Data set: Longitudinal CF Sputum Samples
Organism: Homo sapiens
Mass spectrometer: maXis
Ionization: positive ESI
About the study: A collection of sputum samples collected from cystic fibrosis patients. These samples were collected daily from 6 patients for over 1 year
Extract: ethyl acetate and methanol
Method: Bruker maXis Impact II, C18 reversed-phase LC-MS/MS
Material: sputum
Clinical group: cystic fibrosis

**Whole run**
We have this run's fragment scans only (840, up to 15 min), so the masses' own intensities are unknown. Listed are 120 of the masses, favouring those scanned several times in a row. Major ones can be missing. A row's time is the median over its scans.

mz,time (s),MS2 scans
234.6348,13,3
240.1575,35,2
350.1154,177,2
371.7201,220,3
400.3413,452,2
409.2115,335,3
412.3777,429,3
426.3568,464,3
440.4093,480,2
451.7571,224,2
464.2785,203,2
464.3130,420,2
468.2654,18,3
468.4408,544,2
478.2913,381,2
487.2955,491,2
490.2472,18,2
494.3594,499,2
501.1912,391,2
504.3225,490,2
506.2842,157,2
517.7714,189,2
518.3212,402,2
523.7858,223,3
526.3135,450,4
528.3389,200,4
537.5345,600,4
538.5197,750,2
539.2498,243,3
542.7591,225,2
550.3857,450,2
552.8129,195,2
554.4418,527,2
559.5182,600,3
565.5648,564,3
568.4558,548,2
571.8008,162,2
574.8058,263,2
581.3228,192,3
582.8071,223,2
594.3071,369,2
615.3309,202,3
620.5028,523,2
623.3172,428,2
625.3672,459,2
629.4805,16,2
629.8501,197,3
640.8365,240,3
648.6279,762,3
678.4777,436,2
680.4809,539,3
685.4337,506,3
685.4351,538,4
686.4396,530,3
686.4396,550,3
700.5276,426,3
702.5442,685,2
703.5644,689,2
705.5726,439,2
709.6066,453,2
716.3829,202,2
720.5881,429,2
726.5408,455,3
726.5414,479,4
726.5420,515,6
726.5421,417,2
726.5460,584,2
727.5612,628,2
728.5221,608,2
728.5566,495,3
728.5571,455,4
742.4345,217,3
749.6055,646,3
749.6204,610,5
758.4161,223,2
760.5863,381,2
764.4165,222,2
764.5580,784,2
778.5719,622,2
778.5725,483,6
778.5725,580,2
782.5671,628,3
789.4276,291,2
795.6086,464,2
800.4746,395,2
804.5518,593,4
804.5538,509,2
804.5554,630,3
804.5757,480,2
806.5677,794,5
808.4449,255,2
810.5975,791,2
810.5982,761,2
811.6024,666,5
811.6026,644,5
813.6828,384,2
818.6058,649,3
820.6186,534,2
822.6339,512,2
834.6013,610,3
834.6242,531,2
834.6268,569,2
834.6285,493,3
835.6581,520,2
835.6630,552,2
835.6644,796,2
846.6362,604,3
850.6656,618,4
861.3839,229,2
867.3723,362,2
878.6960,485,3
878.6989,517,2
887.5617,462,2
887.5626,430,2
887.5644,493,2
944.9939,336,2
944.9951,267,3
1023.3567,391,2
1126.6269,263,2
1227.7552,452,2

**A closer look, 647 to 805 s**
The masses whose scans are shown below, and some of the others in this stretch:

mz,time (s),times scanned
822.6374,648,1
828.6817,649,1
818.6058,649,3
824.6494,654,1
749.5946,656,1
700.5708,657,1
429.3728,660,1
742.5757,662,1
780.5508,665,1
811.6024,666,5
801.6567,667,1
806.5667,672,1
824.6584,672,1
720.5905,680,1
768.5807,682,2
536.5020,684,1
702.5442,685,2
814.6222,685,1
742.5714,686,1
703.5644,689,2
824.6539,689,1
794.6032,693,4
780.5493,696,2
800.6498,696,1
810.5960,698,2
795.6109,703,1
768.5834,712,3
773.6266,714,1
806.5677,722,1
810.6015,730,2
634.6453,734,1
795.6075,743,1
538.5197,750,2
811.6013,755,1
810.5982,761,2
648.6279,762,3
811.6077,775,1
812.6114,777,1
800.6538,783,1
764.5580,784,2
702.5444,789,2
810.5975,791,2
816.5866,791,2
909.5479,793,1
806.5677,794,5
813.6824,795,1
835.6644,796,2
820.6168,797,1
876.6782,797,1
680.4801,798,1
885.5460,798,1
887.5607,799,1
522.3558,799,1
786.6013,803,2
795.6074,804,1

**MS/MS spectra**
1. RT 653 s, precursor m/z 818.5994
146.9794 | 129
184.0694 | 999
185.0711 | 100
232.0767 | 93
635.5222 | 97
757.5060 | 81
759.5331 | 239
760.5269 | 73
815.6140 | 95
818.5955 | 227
Best ion formula, uncertain: C48H85NO7P+.

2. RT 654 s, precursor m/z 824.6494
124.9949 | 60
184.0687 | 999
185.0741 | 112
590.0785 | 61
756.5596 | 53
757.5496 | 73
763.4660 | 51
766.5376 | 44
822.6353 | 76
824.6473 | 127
Best ion formula, uncertain: C48H91NO7P+. This spectrum alone may not be enough to confirm it. Some main peaks are unassigned, so the spectrum may be mixed.

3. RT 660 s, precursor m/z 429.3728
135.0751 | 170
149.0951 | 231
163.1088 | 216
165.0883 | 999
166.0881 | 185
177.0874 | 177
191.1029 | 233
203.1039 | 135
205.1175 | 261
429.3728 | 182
Ion formula C29H49O2+; adduct and structure open. Some main peaks are unassigned, so the spectrum may be mixed.

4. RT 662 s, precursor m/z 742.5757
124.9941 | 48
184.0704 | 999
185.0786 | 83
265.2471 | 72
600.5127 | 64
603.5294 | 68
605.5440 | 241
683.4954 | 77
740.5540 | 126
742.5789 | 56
Best ion formula, uncertain: C42H81NO7P+.

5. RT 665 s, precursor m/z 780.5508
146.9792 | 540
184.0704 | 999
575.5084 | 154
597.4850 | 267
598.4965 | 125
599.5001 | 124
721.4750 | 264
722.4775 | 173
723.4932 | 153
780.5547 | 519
Best ion formula, uncertain: C42H80NNaO8P+. Estimated probability 0.62. Likely class: Glycerophospholipids.
Peak assignments: 721.4750 C39H71NaO8P+ loss of C3H9N; 722.4775 C38H70NNaO8P+ loss of C4H10; 723.4932 C39H73NaO8P+ loss of C3H7N; 780.5547 C42H80NNaO8P+ (precursor)

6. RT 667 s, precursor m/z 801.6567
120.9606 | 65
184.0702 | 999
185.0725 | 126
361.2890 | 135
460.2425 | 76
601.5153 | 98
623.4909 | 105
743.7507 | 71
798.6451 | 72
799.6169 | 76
Best ion formula, uncertain: C46H91NO7P+. The selected precursor is its M+1 isotope peak.

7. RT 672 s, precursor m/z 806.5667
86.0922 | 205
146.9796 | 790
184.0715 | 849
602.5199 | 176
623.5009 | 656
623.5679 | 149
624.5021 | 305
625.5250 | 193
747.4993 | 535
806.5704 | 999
C46H81NO8P+; most likely C46H80NO8P as [M+H]+. No structure assigned. Estimated probability 0.75. Likely class: Glycerophospholipids.
Peak assignments: 602.5199 C35H73NO4P+; 747.4993 C43H72O8P+ loss of C3H9N; 806.5704 C46H81NO8P+ (precursor)

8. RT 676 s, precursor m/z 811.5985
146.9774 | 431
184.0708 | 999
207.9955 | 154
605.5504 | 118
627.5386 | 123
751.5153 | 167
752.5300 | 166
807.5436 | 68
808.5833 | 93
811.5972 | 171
Best ion formula, uncertain: C46H85NO8P+. The selected precursor is its M+1 isotope peak.

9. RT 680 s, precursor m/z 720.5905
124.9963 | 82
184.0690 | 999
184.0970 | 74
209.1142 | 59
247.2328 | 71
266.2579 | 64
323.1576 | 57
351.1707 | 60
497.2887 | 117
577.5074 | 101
Ion formula C40H83NO7P+; adduct and structure open.

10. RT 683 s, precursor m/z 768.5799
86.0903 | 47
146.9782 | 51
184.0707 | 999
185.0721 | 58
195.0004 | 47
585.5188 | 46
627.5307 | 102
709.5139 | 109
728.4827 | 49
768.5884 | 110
Best ion formula, uncertain: C44H81NO7P+. The selected precursor is its M+2 isotope peak.

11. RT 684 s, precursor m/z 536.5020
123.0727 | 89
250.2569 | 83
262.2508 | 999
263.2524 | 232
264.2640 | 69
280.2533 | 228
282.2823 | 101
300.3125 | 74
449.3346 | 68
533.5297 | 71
Likely the lipid Cer 34:2;O2 (C34H65NO3, [M+H]+). Estimated probability 0.80.
Peak assignments: 262.2508 C18H32N+

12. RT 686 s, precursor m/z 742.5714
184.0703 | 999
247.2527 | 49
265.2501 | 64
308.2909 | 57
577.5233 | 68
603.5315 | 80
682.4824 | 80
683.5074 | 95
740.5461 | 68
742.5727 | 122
Best ion formula, uncertain: C42H81NO7P+.

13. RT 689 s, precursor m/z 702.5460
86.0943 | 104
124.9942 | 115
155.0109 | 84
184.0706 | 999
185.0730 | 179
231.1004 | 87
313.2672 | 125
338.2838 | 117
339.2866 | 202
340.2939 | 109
Ion formula C39H77NO7P+; adduct and structure open. A better scan would help confirm this.

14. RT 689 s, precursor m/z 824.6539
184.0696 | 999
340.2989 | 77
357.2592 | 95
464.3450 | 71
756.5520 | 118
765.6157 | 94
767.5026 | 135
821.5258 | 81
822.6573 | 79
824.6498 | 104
Best ion formula, uncertain: C48H91NO7P+.

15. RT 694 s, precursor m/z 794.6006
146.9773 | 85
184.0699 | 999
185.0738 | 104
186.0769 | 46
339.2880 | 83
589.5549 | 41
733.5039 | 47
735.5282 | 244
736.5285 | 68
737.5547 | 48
Ion formula C46H85NO7P+; adduct and structure open. A better scan would help confirm this.

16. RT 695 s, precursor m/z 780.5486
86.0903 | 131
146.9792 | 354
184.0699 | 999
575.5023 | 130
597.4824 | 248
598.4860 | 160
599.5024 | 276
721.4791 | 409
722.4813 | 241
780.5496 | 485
Best ion formula, uncertain: C42H80NNaO8P+. Estimated probability 0.62.
Peak assignments: 721.4791 C39H71NaO8P+ loss of C3H9N; 780.5496 C42H80NNaO8P+ (precursor)

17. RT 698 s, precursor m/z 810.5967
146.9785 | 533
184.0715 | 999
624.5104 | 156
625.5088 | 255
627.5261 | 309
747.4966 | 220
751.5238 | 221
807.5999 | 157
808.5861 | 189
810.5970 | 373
Likely the lipid PC 38:4 (C46H84NO8P, [M+H]+). Estimated probability 0.72.
Peak assignments: 624.5104 C37H71NO4P+; 751.5238 C43H76O8P+ loss of C3H9N; 810.5970 C46H85NO8P+ (precursor)

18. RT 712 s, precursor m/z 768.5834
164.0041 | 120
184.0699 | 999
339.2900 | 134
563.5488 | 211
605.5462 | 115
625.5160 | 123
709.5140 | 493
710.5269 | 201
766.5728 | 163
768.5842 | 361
Best ion formula, uncertain: C42H84NNaO7P+. Estimated probability 0.71. Likely class: Glycerophospholipids. A better scan would help confirm this.
Peak assignments: 339.2900 C21H39O3+; 709.5140 C39H75NaO7P+ loss of C3H9N; 768.5842 C42H84NNaO7P+ (precursor)

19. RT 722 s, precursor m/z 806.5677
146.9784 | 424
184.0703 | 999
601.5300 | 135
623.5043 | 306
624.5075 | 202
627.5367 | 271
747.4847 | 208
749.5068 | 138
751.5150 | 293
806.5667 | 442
Best ion formula, uncertain: C46H81NO8P+.

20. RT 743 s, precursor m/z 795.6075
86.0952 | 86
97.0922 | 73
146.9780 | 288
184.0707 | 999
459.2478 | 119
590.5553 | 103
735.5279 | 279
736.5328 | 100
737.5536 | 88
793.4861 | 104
Best ion formula, uncertain: C46H85NO7P+. The selected precursor is its M+1 isotope peak.

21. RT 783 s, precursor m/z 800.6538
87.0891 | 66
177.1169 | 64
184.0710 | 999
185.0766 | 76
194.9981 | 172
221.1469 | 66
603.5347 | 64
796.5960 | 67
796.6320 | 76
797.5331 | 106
ether phosphatidylcholine; PC O-38:2; C46H90NO7P; [M+H]+.
Peak assignments: 603.5347 C39H71O4+

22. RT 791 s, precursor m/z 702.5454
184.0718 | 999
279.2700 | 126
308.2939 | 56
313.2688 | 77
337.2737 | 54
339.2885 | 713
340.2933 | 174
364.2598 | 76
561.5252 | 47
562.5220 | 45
Ion formula C39H77NO7P+; adduct and structure open. Estimated probability 1.00. Likely class: Glycerophospholipids.
Peak assignments: 279.2700 C19H35O+; 308.2939 C20H38NO+; 337.2737 C21H37O3+; 339.2885 C21H39O3+; 561.5252 C37H69O3+

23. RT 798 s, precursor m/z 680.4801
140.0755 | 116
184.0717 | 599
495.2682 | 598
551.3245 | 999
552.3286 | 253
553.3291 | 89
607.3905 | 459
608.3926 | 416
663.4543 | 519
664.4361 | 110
Ion formula C42H67NO4P+; adduct and structure open. Estimated probability 0.91.
Peak assignments: 495.2682 C30H40O4P+; 551.3245 C34H48O4P+; 607.3905 C38H56O4P+ loss of C4H11N; 663.4543 C42H64O4P+ loss of NH3

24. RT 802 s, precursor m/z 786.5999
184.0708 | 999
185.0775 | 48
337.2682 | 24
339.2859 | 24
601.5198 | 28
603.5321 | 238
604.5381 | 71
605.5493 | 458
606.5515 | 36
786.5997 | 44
Level 3: PC 36:2 | C44H84NO8P | [M+H]+. Sum composition; the individual chains are not resolved.
Peak assignments: 603.5321 C39H71O4+; 605.5493 C39H73O4+; 786.5997 C44H85NO8P+ (precursor)

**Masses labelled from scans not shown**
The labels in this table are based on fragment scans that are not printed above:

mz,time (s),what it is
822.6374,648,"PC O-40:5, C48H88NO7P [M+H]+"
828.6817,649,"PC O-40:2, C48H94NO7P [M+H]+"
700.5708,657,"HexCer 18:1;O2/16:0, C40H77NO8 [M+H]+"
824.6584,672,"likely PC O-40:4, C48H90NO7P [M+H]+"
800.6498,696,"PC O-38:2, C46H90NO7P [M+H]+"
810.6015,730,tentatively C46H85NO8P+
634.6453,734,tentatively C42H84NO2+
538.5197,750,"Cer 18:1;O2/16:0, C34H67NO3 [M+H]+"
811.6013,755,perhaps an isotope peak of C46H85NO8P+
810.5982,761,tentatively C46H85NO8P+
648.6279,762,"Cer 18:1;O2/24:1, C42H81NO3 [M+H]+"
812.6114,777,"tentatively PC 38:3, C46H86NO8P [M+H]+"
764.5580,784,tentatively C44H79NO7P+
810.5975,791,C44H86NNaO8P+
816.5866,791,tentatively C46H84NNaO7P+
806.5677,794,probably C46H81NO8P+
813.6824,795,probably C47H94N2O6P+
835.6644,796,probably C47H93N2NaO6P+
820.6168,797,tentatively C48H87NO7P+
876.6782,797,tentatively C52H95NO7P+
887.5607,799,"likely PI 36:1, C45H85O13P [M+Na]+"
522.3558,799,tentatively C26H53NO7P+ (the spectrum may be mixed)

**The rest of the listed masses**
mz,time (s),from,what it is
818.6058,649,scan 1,tentatively C48H85NO7P+
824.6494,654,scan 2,tentatively C48H91NO7P+ (the spectrum may be mixed)
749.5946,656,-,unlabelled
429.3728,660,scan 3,probably C29H49O2+ (the spectrum may be mixed)
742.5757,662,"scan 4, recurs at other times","tentatively C42H81NO7P+ (perhaps background, or a peak's tail)"
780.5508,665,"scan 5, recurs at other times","tentatively C42H80NNaO8P+ (perhaps background, or a peak's tail)"
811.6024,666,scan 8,perhaps an isotope peak of C46H85NO8P+
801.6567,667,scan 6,perhaps an isotope peak of C46H91NO7P+
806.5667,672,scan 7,probably C46H80NO8P [M+H]+
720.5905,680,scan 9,probably C40H83NO7P+
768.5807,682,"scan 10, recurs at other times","perhaps an isotope peak of C44H81NO7P+ (perhaps background, or a peak's tail)"
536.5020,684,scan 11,"likely Cer 34:2;O2, C34H65NO3 [M+H]+"
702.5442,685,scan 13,probably C39H77NO7P+
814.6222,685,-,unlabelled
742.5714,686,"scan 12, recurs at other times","tentatively C42H81NO7P+ (perhaps background, or a peak's tail)"
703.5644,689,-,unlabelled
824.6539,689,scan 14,tentatively C48H91NO7P+
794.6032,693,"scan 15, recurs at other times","probably C46H85NO7P+ (perhaps background, or a peak's tail)"
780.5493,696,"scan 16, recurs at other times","tentatively C42H80NNaO8P+ (perhaps background, or a peak's tail)"
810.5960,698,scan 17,"likely PC 38:4, C46H84NO8P [M+H]+"
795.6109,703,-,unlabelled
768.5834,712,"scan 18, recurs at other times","tentatively C42H84NNaO7P+ (perhaps background, or a peak's tail)"
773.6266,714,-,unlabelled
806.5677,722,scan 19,tentatively C46H81NO8P+
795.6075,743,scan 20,perhaps an isotope peak of C46H85NO7P+
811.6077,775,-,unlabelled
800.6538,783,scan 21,"PC O-38:2, C46H90NO7P [M+H]+"
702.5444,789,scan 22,C39H77NO7P+
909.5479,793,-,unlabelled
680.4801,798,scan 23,C42H67NO4P+
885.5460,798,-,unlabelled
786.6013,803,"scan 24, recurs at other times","PC 36:2, C44H84NO8P [M+H]+ (perhaps background, or a peak's tail)"
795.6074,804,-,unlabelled